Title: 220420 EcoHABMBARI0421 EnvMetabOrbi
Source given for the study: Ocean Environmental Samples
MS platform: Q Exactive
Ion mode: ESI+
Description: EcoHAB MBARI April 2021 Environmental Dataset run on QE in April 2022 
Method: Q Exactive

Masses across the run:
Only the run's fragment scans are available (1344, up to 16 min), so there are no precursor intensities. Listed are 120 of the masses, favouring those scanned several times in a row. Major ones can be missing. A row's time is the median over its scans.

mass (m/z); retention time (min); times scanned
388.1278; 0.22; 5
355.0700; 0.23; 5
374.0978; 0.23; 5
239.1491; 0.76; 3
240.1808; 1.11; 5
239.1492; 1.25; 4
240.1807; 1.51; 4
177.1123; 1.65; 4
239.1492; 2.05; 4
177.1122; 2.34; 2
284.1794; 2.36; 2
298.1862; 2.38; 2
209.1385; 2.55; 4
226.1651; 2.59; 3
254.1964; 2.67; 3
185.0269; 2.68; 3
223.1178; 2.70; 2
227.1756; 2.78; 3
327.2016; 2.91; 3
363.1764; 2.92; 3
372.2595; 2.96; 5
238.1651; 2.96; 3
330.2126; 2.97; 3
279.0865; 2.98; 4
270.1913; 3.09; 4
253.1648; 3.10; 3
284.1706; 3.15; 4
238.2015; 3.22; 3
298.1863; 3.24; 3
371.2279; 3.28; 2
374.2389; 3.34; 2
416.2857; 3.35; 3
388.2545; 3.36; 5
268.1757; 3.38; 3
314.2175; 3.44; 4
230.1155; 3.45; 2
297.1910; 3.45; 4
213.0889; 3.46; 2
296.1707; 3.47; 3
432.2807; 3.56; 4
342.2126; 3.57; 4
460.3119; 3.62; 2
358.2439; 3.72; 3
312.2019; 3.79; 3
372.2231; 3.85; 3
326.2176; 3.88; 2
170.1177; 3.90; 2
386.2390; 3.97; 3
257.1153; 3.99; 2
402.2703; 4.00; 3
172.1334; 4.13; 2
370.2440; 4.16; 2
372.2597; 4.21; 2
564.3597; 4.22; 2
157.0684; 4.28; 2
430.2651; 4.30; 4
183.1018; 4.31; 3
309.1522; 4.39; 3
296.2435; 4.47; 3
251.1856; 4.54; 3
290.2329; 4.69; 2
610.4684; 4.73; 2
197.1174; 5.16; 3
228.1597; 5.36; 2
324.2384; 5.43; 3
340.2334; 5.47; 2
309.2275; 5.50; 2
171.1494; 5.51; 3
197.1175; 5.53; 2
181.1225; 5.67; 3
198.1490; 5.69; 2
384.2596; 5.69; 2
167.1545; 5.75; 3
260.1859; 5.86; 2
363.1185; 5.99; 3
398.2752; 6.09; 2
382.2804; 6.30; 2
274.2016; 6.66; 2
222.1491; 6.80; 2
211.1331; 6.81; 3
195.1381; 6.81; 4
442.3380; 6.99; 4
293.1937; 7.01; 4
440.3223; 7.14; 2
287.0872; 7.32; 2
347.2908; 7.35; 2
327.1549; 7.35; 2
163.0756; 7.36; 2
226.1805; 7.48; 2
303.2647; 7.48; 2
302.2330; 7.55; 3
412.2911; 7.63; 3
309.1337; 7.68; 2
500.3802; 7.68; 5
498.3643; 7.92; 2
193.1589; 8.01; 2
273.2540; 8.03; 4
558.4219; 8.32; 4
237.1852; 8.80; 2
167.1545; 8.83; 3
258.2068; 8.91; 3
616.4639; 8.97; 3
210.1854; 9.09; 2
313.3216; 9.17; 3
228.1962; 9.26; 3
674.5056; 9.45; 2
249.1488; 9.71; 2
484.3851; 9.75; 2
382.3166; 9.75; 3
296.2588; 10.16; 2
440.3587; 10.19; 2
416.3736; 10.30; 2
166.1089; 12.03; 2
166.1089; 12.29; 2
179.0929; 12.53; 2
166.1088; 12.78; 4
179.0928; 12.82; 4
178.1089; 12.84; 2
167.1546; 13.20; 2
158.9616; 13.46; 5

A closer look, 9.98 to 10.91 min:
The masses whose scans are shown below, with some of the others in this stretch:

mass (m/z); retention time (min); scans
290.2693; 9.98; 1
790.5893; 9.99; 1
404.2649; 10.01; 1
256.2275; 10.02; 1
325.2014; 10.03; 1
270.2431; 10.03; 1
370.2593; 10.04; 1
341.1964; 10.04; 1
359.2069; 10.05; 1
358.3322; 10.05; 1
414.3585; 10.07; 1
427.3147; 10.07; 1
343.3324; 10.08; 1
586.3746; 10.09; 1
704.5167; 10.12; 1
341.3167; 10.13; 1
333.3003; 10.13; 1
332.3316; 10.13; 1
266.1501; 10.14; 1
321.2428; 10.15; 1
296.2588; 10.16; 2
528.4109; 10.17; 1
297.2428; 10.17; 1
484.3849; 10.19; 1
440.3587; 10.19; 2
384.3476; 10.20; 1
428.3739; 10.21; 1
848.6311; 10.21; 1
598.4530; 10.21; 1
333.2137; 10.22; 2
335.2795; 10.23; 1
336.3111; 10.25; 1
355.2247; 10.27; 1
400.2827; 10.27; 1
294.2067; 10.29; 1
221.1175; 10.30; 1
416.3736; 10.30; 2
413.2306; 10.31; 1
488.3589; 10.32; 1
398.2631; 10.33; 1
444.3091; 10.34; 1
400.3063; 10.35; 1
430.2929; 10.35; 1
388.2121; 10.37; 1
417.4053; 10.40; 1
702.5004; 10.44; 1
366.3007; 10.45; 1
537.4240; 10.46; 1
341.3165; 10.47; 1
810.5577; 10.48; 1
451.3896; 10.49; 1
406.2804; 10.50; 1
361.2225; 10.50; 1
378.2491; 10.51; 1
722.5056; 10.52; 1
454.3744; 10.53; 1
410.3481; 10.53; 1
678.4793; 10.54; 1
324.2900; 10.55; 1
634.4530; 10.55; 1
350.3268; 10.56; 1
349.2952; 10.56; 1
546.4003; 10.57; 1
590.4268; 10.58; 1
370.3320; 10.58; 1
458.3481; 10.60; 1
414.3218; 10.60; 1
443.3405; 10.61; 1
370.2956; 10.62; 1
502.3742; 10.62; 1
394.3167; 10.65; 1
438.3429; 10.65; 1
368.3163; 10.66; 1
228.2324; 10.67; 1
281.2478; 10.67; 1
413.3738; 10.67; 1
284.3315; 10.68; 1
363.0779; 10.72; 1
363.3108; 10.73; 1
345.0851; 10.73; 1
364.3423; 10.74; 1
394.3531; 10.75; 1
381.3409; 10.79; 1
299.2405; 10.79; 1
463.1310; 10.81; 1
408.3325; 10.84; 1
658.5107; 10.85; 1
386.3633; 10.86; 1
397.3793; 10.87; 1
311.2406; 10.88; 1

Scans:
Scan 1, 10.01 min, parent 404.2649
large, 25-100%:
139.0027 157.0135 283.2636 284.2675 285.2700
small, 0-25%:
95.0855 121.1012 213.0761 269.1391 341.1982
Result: Fragments with one fitting formula: 157.0135 C6H5O5+, 95.0855 C7H11+. Formula: undetermined. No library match.

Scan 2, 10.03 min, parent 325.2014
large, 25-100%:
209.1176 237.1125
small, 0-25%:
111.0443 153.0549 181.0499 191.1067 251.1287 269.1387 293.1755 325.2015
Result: Best ion formula, uncertain: C18H29O5+.
Fragment ions: 153.0549: C8H9O3+; 181.0499: C9H9O4+; 191.1067: C12H15O2+; 209.1176: C12H17O3+; 237.1125: C13H17O4+ (C5H12O lost); 269.1387: C14H21O5+ (C4H8 lost); 293.1755: C17H25O4+ (CH4O lost); 325.2015: C18H29O5+ (precursor)

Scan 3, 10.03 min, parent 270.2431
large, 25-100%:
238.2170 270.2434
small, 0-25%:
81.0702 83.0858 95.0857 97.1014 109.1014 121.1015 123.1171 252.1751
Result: The ion is C16H32NO2+.
Fragment ions: 81.0702: C6H9+; 83.0858: C6H11+; 95.0857: C7H11+; 97.1014: C7H13+; 109.1014: C8H13+; 121.1015: C9H13+; 123.1171: C9H15+; 238.2170: C15H28NO+ (CH4O lost); 270.2434: C16H32NO2+ (precursor)

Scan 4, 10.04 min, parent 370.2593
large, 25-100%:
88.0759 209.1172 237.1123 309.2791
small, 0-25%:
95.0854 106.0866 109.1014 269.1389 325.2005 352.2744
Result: The ion is C20H36NO5+.
Fragment ions: 95.0854: C7H11+; 109.1014: C8H13+; 209.1172: C12H17O3+; 269.1389: C14H21O5+; 325.2005: C18H29O5+ (C2H7N lost)

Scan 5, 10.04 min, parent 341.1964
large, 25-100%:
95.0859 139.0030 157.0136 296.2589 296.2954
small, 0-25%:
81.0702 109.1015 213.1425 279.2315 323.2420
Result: The ion is C18H29O6+.

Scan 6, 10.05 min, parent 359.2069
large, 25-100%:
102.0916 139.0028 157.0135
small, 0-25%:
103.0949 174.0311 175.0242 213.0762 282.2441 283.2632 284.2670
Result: Best ion formula, uncertain: C18H31O7+.
Fragment ions: 157.0135: C6H5O5+; 174.0311: C10H6O3+•; 175.0242: C6H7O6+; 213.0762: C10H13O5+

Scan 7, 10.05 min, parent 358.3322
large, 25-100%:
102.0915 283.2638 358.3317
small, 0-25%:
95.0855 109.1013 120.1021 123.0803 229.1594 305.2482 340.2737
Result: C21H44NO3+; most likely C21H43NO3 as [M+H]+. No structure assigned.
Fragment ions: 95.0855: C7H11+; 102.0915: C5H12NO+; 109.1013: C8H13+; 120.1021: C5H14NO2+; 123.0803: C8H11O+; 283.2638: C18H35O2+ (C3H9NO lost); 358.3317: C21H44NO3+ (precursor)

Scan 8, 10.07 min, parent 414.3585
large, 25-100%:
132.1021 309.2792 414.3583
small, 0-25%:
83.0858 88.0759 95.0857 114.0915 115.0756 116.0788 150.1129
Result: The ion is C24H48NO4+.
Fragment ions: 83.0858: C6H11+; 88.0759: C4H10NO+; 114.0915: C6H12NO+; 115.0756: C6H11O2+; 132.1021: C6H14NO2+; 150.1129: C6H16NO3+; 309.2792: C20H37O2+; 414.3583: C24H48NO4+ (precursor)

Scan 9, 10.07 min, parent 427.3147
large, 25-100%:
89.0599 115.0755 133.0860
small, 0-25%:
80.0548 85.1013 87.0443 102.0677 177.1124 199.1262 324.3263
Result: Fragments with one fitting formula: 133.0860 C6H13O3+, 115.0755 C6H11O2+, 89.0599 C4H9O2+, 87.0443 C4H7O2+, 85.1013 C6H13+. Possible markers: 133.0860 (polyethylene glycol unit), 89.0599 (polyethylene glycol unit). Formula: undetermined. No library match.

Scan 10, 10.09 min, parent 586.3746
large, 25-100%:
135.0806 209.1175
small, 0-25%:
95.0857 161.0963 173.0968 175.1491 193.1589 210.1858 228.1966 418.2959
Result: C34H52NO7+; most likely C34H51NO7 as [M+H]+. No structure assigned.
Fragment ions: 95.0857: C7H11+; 135.0806: C9H11O+; 161.0963: C11H13O+; 173.0968: C12H13O+; 175.1491: C13H19+; 193.1589: C13H21O+; 209.1175: C12H17O3+; 210.1858: C13H24NO+; 228.1966: C13H26NO2+; 418.2959: C25H40NO4+

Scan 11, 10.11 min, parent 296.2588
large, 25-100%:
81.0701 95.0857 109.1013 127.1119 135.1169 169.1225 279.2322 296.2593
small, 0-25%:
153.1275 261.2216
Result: The ion is C18H34NO2+.
Fragment ions: 81.0701: C6H9+; 95.0857: C7H11+; 109.1013: C8H13+; 127.1119: C8H15O+; 135.1169: C10H15+; 153.1275: C10H17O+; 169.1225: C10H17O2+; 261.2216: C18H29O+ (H2O + NH3 lost); 279.2322: C18H31O2+ (NH3 lost); 296.2593: C18H34NO2+ (precursor)

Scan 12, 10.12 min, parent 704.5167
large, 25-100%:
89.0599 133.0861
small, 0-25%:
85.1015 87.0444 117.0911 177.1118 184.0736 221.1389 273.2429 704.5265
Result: Tentatively CCCCCCCCCCOCCOCCOCCOCCOCCOCCOCCOCCOCCOCCOCCOCCO or a related isomer (C34H70O13, [M+NH4]+).
Fragment ions: 85.1015: C6H13+; 87.0444: C4H7O2+; 89.0599: C4H9O2+; 117.0911: C6H13O2+; 133.0861: C6H13O3+; 177.1118: C8H17O4+; 221.1389: C10H21O5+

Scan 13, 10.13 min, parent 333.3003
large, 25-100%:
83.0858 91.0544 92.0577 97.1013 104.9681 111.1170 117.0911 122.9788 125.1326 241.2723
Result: C19H41O4+; most likely C19H40O4 as [M+H]+. No structure assigned.
Fragment ions: 83.0858: C6H11+; 91.0544: C7H7+; 97.1013: C7H13+; 111.1170: C8H15+; 117.0911: C6H13O2+; 125.1326: C9H17+

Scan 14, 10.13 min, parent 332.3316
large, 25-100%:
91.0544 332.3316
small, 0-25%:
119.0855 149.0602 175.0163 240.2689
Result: The ion is C23H42N+. Likely class: Benzene and substituted derivatives.
Fragment ions: 91.0544: C7H7+; 240.2689: C16H34N+ (C7H8 lost); 332.3316: C23H42N+ (precursor)

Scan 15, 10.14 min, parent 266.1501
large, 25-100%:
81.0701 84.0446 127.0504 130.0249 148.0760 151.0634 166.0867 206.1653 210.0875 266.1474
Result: Best ion formula, uncertain: C13H20N3O3+.
Fragment ions: 81.0701: C6H9+; 84.0446: C4H6NO+; 127.0504: C5H7N2O2+; 130.0249: C3H4N3O3+; 148.0760: C9H10NO+; 151.0634: C8H9NO2+•; 166.0867: C9H12NO2+; 210.0875: C9H12N3O3+ (C4H8 lost); 266.1474: C13H20N3O3+ (precursor)

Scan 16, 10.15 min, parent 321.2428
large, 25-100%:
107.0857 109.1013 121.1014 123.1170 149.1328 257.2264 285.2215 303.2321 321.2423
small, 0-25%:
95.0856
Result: The ion is C20H33O3+.
Fragment ions: 95.0856: C7H11+; 107.0857: C8H11+; 109.1013: C8H13+; 121.1014: C9H13+; 123.1170: C9H15+; 149.1328: C11H17+; 257.2264: C19H29+ (CH2O2 + H2O lost); 285.2215: C20H29O+ (2 H2O lost); 303.2321: C20H31O2+ (H2O lost); 321.2423: C20H33O3+ (precursor)

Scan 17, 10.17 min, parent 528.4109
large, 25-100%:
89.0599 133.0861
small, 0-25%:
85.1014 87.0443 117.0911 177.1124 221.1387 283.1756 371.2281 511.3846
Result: Tentatively CCCCCCCCCCOCCOCCOCCOCCOCCOCCOCCOCCO or a related isomer (C26H54O9, [M+NH4]+). Likely class: Organooxygen compounds.
Fragment ions: 85.1014: C6H13+; 87.0443: C4H7O2+; 89.0599: C4H9O2+; 133.0861: C6H13O3+; 177.1124: C8H17O4+; 371.2281: C16H35O9+; 511.3846: C26H55O9+ (NH3 lost)

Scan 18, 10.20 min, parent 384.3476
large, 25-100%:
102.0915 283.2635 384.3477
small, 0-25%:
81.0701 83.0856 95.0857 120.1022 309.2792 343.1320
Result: Best ion formula, uncertain: C23H46NO3+.
Fragment ions: 102.0915: C5H12NO+; 283.2635: C18H35O2+; 309.2792: C20H37O2+ (C3H9NO lost); 384.3477: C23H46NO3+ (precursor)
Possible structures for C23H45NO3 [M+H]+ (probability): 2-[2-hydroxyethyl(methyl)amino]ethyl (Z)-octadec-9-enoate, CCCCCCCCC=CCCCCCCCC(=O)OCCN(C)CCO, p=0.10; Serinolamide A, CCCCCCCCCCCCCC=CCCC(=O)N(C)C(CO)COC, p=0.03; not listed, p=0.87

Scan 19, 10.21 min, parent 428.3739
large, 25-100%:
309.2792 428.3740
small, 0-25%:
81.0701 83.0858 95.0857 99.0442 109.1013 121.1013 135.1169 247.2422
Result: C25H50NO4+; most likely C25H50NO4 as [M]+. No structure assigned.
Fragment ions: 81.0701: C6H9+; 83.0858: C6H11+; 95.0857: C7H11+; 99.0442: C5H7O2+; 109.1013: C8H13+; 121.1013: C9H13+; 135.1169: C10H15+; 309.2792: C20H37O2+; 428.3740: C25H50NO4+ (precursor)

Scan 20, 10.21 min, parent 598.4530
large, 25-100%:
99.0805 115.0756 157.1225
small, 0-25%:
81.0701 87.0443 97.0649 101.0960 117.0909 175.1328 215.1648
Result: C30H64NO10+; most likely C30H60O10 as [M+NH4]+. No structure assigned. Likely class: Organooxygen compounds.
Fragment ions: 81.0701: C6H9+; 87.0443: C4H7O2+; 97.0649: C6H9O+; 99.0805: C6H11O+; 101.0960: C6H13O+; 115.0756: C6H11O2+; 117.0909: C6H13O2+; 157.1225: C9H17O2+; 175.1328: C9H19O3+; 215.1648: C12H23O3+
Possible structures for C30H60O10 [M+NH4]+ (probability): C=CCOCC(C)OCC(C)OCC(C)OCC(C)OCC(C)OCC(C)OCC(C)OCC(C)OCC(C)O (in silico), p=0.16; C=CCOC(C)COC(C)COC(C)COC(C)COC(C)COC(C)COC(C)COC(C)COC(C)CO (in silico), p=0.04; 1,5,9,13,17,21,25,29,33,37-decaoxacyclotetracontane, C1COCCCOCCCOCCCOCCCOCCCOCCCOCCCOCCCOCCCOC1, p=0.03; not listed, p=0.77

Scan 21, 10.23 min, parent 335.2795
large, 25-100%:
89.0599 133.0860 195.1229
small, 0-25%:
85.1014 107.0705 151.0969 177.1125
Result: C18H39O5+; most likely C18H38O5 as [M+H]+. No structure assigned. Likely class: Organooxygen compounds.
Fragment ions: 85.1014: C6H13+; 107.0705: C4H11O3+; 151.0969: C6H15O4+; 195.1229: C8H19O5+

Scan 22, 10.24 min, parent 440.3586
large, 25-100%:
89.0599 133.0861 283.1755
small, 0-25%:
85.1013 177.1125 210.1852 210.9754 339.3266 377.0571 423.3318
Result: C22H50NO7+; most likely C22H46O7 as [M+NH4]+. No structure assigned.
Fragment ions: 85.1013: C6H13+; 89.0599: C4H9O2+; 133.0861: C6H13O3+; 177.1125: C8H17O4+; 210.1852: C13H24NO+; 283.1755: C12H27O7+; 423.3318: C22H47O7+ (NH3 lost)
Possible structures for C22H46O7 [M+NH4]+ (probability): CCCCCCCCCCOCCOCCOCCOCCOCCOCCO, p=0.45; CC(C)CCCCCCCOCCOCCOCCOCCOCCOCCO, p=0.06; not listed, p=0.49

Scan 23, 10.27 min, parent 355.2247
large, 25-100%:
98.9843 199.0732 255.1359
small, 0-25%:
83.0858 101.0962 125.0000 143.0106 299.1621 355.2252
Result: C16H36O6P+; most likely C16H35O6P as [M+H]+. No structure assigned.
Fragment ions: 83.0858: C6H11+; 98.9843: H4O4P+; 101.0962: C6H13O+; 125.0000: C2H6O4P+; 143.0106: C2H8O5P+; 199.0732: C6H16O5P+; 255.1359: C10H24O5P+; 299.1621: C12H28O6P+ (C4H8 lost); 355.2252: C16H36O6P+ (precursor)
Possible structures for C16H35O6P [M+H]+ (probability): CCCCOCCOP(=O)(OCCCC)OCCOCCCC (in silico), p=0.22; not listed, p=0.78

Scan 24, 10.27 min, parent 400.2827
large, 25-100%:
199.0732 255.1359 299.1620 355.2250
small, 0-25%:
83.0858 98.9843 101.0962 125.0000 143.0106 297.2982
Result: Best ion formula, uncertain: C18H43NO6P+.
Fragment ions: 83.0858: C6H11+; 98.9843: H4O4P+; 101.0962: C6H13O+; 125.0000: C2H6O4P+; 143.0106: C2H8O5P+; 199.0732: C6H16O5P+; 255.1359: C10H24O5P+; 299.1620: C12H28O6P+; 355.2250: C16H36O6P+ (C2H7N lost)

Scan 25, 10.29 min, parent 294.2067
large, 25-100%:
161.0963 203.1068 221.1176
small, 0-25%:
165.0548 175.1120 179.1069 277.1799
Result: The ion is C17H28NO3+. Likely class: Benzene and substituted derivatives.
Fragment ions: 161.0963: C11H13O+; 165.0548: C9H9O3+; 175.1120: C12H15O+; 179.1069: C11H15O2+; 221.1176: C13H17O3+ (C4H11N lost)

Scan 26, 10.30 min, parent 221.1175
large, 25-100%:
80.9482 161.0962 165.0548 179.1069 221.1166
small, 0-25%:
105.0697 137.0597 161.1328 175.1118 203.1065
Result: The ion is C13H17O3+.
Fragment ions: 105.0697: C8H9+; 137.0597: C8H9O2+ (C5H8O lost); 161.0962: C11H13O+ (C2H4O2 lost); 165.0548: C9H9O3+ (C4H8 lost); 175.1118: C12H15O+ (CH2O2 lost); 179.1069: C11H15O2+ (C2H2O lost); 203.1065: C13H15O2+ (H2O lost); 221.1166: C13H17O3+ (precursor)

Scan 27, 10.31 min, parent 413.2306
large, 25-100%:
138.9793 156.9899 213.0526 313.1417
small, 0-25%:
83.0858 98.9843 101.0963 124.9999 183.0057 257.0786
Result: C18H38O8P+; most likely C18H37O8P as [M+H]+. No structure assigned.
Fragment ions: 83.0858: C6H11+; 98.9843: H4O4P+; 101.0963: C6H13O+; 124.9999: C2H6O4P+; 138.9793: C2H4O5P+; 156.9899: C2H6O6P+; 183.0057: C4H8O6P+; 213.0526: C6H14O6P+; 257.0786: C8H18O7P+; 313.1417: C12H26O7P+
Possible structures for C18H37O8P [M+H]+ (probability): CCCCOCCOP(=O)(OCCOCCCC)OCC(=O)OCCCC (in silico), p=0.17; not listed, p=0.83

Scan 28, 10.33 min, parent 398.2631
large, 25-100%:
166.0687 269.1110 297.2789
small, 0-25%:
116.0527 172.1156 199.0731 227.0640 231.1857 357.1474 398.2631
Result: Best ion formula, uncertain: C24H36N3S+.
Fragment ions: 116.0527: C5H10NS+; 166.0687: C9H12NS+; 172.1156: C9H18NS+; 227.0640: C13H11N2S+; 231.1857: C15H23N2+; 269.1110: C16H17N2S+; 398.2631: C24H36N3S+ (precursor)

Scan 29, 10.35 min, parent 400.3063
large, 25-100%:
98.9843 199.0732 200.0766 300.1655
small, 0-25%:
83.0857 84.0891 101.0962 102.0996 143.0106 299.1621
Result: The ion is C22H42NO5+. A better scan would help confirm this. Some main peaks are unassigned, so the spectrum may be mixed.

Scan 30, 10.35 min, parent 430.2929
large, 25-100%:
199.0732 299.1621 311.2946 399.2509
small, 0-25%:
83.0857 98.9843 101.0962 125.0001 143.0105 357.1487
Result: Best ion formula, uncertain: C19H45NO7P+.
Fragment ions: 83.0857: C6H11+; 98.9843: H4O4P+; 101.0962: C6H13O+; 125.0001: C2H6O4P+; 143.0105: C2H8O5P+; 199.0732: C6H16O5P+; 299.1621: C12H28O6P+; 399.2509: C18H40O7P+ (CH5N lost)

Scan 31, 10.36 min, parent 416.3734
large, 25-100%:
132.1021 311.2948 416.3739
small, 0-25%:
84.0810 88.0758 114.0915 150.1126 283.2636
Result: The ion is C24H50NO4+.
Fragment ions: 88.0758: C4H10NO+; 114.0915: C6H12NO+; 132.1021: C6H14NO2+; 150.1126: C6H16NO3+; 311.2948: C20H39O2+; 416.3739: C24H50NO4+ (precursor)

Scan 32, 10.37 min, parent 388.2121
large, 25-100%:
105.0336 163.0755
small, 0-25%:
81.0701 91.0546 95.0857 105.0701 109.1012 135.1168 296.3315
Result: The ion is C22H30NO5+.
Fragment ions: 91.0546: C7H7+; 105.0336: C7H5O+; 163.0755: C10H11O2+

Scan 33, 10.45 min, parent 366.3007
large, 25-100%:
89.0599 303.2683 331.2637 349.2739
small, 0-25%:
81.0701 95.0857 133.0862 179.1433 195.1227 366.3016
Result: The ion is C22H40NO3+.
Fragment ions: 81.0701: C6H9+; 95.0857: C7H11+; 179.1433: C12H19O+; 303.2683: C21H35O+ (CH5NO2 lost); 331.2637: C22H35O2+ (H2O + NH3 lost); 349.2739: C22H37O3+ (NH3 lost); 366.3016: C22H40NO3+ (precursor)

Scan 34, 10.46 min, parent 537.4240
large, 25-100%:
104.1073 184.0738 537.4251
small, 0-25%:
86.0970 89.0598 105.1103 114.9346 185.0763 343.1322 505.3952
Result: Fragments with one fitting formula: 104.1073 C5H14NO+, 89.0598 C4H9O2+, 86.0970 C5H12N+. Possible markers: 104.1073 (choline), 89.0598 (polyethylene glycol unit). Formula: undetermined. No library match.

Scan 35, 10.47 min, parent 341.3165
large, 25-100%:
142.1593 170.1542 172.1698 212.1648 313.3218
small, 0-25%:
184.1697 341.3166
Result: C20H41N2O2+; most likely C20H40N2O2 as [M+H]+. No structure assigned.
Fragment ions: 142.1593: C9H20N+; 170.1542: C10H20NO+; 172.1698: C10H22NO+; 184.1697: C11H22NO+; 212.1648: C12H22NO2+; 313.3218: C19H41N2O+ (CO lost); 341.3166: C20H41N2O2+ (precursor)

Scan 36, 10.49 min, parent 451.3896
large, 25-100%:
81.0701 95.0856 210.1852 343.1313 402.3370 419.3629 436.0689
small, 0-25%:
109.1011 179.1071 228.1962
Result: Best ion formula, uncertain: C27H51N2O3+.
Fragment ions: 81.0701: C6H9+; 95.0856: C7H11+; 109.1011: C8H13+; 179.1071: C11H15O2+; 210.1852: C13H24NO+; 228.1962: C13H26NO2+; 402.3370: C26H44NO2+; 419.3629: C26H47N2O2+ (CH4O lost)

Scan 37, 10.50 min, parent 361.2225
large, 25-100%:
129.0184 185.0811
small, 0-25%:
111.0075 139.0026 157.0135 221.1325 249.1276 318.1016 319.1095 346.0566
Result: Tentatively Tributyl citrate, CCCCOC(=O)CC(O)(CC(=O)OCCCC)C(=O)OCCCC or a related isomer (C18H32O7, [M+H]+).
Fragment ions: 129.0184: C5H5O4+; 157.0135: C6H5O5+; 185.0811: C9H13O4+

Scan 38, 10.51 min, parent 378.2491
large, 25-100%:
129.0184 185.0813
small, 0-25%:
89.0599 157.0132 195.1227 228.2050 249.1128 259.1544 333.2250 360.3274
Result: Appears at about the same time as scan 37, and together they fit one molecule, C18H32O7, as [M+H]+ there and [M+NH4]+ here. Tentatively Tributyl citrate, CCCCOC(=O)CC(O)(CC(=O)OCCCC)C(=O)OCCCC (C18H32O7, [M+NH4]+). Likely class: Carboxylic acids and derivatives.
Fragment ions: 89.0599: C4H9O2+; 129.0184: C5H5O4+; 157.0132: C6H5O5+; 185.0813: C9H13O4+; 195.1227: C8H19O5+; 259.1544: C13H23O5+
Possible structures for C18H32O7 [M+NH4]+ (probability): Tributyl citrate, CCCCOC(=O)CC(O)(CC(=O)OCCCC)C(=O)OCCCC, p=0.65; tris(2-methylpropyl) 2-hydroxypropane-1,2,3-tricarboxylate, CC(C)COC(=O)CC(O)(CC(=O)OCC(C)C)C(=O)OCC(C)C, p=0.12; CCCCOC(=O)CC(O)(CC(=O)OCC(C)C)C(=O)OCC(C)C, p=0.05; CCCCCCCCOC(=O)CC(O)(CC(=O)OCCCC)C(=O)O, p=0.03; not listed, p=0.15

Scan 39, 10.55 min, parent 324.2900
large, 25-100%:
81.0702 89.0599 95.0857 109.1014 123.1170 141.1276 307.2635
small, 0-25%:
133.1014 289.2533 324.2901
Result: Tentatively the lipid FA 20:3 (C20H34O2, [M+NH4]+).
Fragment ions: 81.0702: C6H9+; 95.0857: C7H11+; 109.1014: C8H13+; 123.1170: C9H15+; 133.1014: C10H13+; 141.1276: C9H17O+; 289.2533: C20H33O+ (H2O + NH3 lost); 307.2635: C20H35O2+ (NH3 lost); 324.2901: C20H38NO2+ (precursor)

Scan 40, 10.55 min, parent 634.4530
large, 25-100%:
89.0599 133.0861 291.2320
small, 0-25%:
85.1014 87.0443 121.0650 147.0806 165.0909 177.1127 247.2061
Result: [M+NH4]+ of Nonoxynol-9 (C33H60O10); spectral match. CCCCCCCCCc1ccc(OCCOCCOCCOCCOCCOCCOCCOCCOCCO)cc1.
Fragment ions: 85.1014: C6H13+ (*CCCCCC); 87.0443: C4H7O2+; 89.0599: C4H9O2+ (*CCOCCO); 121.0650: C8H9O+; 133.0861: C6H13O3+ (*CCOCCOCCO); 147.0806: C10H11O+; 165.0909: C10H13O2+; 177.1127: C8H17O4+ (*CCOCCOCCOCCO); 247.2061: C17H27O+ (*CCOc1ccc(CCCCCCCCC)cc1); 291.2320: C19H31O2+ (*CCOCCOc1ccc(CCCCCCCCC)cc1)

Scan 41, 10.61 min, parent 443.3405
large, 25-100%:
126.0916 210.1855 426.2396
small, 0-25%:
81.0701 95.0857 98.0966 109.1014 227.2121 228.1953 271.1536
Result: Fragments with one fitting formula: 126.0916 C7H12NO+, 109.1014 C8H13+, 98.0966 C6H12N+, 95.0857 C7H11+, 81.0701 C6H9+. Formula: undetermined. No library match.

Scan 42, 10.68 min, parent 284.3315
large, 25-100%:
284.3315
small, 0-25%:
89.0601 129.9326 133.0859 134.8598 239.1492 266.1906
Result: Best ion formula, uncertain: C19H42N+.

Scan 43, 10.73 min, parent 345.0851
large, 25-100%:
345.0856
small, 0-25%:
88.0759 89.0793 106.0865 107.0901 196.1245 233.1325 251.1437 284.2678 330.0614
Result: Fragments with one fitting formula: 106.0865 C4H12NO2+, 88.0759 C4H10NO+. Formula candidates: C13H18N2O7P+ 0.13. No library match.

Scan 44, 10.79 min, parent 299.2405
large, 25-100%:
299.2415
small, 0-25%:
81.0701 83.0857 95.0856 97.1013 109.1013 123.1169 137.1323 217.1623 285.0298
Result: C18H35OS+; most likely C18H34OS as [M+H]+. No structure assigned.
Fragment ions: 81.0701: C6H9+; 83.0857: C6H11+; 95.0856: C7H11+; 97.1013: C7H13+; 109.1013: C8H13+; 123.1169: C9H15+; 137.1323: C10H17+; 217.1623: C12H25OS+ (C6H10 lost); 299.2415: C18H35OS+ (precursor)

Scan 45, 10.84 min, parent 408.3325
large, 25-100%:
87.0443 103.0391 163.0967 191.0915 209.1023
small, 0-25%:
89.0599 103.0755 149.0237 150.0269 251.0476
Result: Formula candidates: C21H46NO6+ 0.76. The first would be C21H42O6 as [M+NH4]+. If C21H46NO6+: fragment formulas: 209.1023 C8H17O6+, 191.0915 C8H15O5+, 163.0967 C7H15O4+, 103.0755 C5H11O2+, 103.0391 C4H7O3+, 87.0443 C4H7O2+. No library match.

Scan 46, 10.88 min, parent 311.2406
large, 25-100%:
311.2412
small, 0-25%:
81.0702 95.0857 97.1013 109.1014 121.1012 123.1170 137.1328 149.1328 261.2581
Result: Fragments with one fitting formula: 149.1328 C11H17+, 137.1328 C10H17+, 123.1170 C9H15+, 121.1012 C9H13+, 109.1014 C8H13+, 97.1013 C7H13+, 95.0857 C7H11+, 81.0702 C6H9+. Formula candidates: C19H35OS+ 0.16. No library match.

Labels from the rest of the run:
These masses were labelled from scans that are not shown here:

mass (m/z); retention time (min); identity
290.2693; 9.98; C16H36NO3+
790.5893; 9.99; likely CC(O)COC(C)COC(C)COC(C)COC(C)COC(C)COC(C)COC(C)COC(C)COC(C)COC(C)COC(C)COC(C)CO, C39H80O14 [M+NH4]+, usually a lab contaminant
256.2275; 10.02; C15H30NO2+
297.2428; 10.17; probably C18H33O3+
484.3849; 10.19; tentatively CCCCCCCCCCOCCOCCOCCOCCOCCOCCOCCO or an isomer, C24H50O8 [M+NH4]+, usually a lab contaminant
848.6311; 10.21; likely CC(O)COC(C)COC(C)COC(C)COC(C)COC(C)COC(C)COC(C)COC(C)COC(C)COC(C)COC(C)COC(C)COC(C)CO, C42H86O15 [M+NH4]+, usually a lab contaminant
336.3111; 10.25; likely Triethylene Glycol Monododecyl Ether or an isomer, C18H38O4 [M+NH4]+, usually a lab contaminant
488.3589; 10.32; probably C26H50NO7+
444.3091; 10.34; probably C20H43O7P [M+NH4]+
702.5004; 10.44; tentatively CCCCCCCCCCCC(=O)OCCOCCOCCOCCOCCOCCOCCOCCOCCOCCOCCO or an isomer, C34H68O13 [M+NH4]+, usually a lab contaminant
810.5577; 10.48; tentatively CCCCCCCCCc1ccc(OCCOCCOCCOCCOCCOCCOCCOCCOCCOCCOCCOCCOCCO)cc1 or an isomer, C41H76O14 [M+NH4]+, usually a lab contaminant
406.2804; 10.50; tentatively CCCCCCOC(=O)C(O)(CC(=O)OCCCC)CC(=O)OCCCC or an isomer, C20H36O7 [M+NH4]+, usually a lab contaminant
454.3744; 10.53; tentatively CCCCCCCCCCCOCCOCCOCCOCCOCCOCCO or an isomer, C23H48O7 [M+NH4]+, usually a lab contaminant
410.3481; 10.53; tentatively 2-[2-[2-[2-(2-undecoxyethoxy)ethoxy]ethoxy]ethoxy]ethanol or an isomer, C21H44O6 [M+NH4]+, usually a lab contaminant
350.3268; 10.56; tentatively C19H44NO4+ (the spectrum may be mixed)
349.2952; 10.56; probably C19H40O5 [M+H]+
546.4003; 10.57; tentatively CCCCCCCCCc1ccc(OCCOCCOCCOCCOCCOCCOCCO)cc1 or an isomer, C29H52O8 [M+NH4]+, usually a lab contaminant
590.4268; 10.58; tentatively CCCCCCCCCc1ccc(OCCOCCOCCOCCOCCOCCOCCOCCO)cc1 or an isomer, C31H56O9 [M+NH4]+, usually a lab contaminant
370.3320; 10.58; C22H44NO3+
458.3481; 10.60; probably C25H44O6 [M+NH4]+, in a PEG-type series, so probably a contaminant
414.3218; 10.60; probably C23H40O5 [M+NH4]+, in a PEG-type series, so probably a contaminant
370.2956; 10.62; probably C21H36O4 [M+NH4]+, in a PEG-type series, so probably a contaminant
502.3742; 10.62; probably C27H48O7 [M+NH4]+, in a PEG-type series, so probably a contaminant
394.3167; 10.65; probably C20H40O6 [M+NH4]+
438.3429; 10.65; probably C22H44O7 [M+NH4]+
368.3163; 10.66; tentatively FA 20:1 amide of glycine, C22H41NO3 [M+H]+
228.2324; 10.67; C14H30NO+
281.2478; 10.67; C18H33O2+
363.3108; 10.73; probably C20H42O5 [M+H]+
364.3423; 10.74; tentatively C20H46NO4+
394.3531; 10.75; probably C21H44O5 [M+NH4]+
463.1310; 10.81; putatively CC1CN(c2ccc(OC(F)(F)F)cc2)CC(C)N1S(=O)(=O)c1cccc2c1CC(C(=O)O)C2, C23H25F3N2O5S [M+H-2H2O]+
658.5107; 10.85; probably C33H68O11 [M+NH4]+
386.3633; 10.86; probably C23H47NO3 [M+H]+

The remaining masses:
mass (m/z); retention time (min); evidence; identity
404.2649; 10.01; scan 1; unlabelled
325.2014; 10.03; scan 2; tentatively C18H29O5+
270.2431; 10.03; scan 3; C16H32NO2+
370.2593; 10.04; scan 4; C20H36NO5+
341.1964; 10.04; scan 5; probably C18H29O6+
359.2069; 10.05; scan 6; tentatively C18H31O7+
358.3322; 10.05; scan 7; probably C21H43NO3 [M+H]+
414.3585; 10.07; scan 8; C24H48NO4+
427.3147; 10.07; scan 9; unlabelled
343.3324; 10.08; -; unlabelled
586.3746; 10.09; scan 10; probably C34H51NO7 [M+H]+
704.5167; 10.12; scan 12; tentatively CCCCCCCCCCOCCOCCOCCOCCOCCOCCOCCOCCOCCOCCOCCOCCO or an isomer, C34H70O13 [M+NH4]+, usually a lab contaminant
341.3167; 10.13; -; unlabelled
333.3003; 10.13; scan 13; probably C19H40O4 [M+H]+
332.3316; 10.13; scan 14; C23H42N+
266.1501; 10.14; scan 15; tentatively C13H20N3O3+
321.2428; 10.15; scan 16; C20H33O3+
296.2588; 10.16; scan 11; C18H34NO2+
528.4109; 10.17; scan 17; tentatively CCCCCCCCCCOCCOCCOCCOCCOCCOCCOCCOCCO or an isomer, C26H54O9 [M+NH4]+, usually a lab contaminant
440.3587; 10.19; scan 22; probably C22H46O7 [M+NH4]+
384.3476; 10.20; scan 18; tentatively C23H46NO3+
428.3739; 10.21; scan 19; probably C25H50NO4 [M]+
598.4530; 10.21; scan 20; probably C30H60O10 [M+NH4]+
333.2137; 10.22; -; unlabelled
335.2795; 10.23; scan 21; probably C18H38O5 [M+H]+
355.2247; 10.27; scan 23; probably C16H35O6P [M+H]+
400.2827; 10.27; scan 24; tentatively C18H43NO6P+
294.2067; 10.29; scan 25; C17H28NO3+
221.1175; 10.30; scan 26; C13H17O3+
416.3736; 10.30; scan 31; C24H50NO4+
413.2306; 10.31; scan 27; probably C18H37O8P [M+H]+
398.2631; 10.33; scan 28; tentatively C24H36N3S+
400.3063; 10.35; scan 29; probably C22H42NO5+ (the spectrum may be mixed)
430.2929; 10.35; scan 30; tentatively C19H45NO7P+
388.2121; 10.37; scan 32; C22H30NO5+
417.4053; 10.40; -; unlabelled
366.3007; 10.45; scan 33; C22H40NO3+
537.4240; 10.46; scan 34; unlabelled
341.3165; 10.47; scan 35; probably C20H40N2O2 [M+H]+
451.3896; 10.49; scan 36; tentatively C27H51N2O3+
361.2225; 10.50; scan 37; tentatively Tributyl citrate or an isomer, C18H32O7 [M+H]+, usually a lab contaminant
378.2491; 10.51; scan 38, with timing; probably [M+NH4]+ of the molecule that gives 361.2225 (tentatively Tributyl citrate or an isomer), usually a lab contaminant
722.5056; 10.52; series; probably an ethoxylated polymer, one of a series with steps of C2H4O
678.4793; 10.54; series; probably an ethoxylated polymer, one of a series with steps of C2H4O
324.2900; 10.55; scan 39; tentatively FA 20:3, C20H34O2 [M+NH4]+
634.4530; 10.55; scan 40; putatively Nonoxynol-9, C33H60O10 [M+NH4]+, usually a lab contaminant
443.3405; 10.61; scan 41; unlabelled
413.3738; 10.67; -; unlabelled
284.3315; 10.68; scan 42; tentatively C19H42N+
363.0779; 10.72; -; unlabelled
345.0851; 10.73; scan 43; unlabelled
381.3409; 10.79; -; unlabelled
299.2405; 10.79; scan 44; probably C18H34OS [M+H]+
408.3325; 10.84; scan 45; unlabelled
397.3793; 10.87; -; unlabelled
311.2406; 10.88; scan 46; unlabelled

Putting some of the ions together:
- At 10.50 min, 2 masses probably come from one molecule, tentatively Tributyl citrate or an isomer (C18H32O7), usually a lab contaminant: 361.2225 [M+H]+ and 378.2491 [M+NH4]+.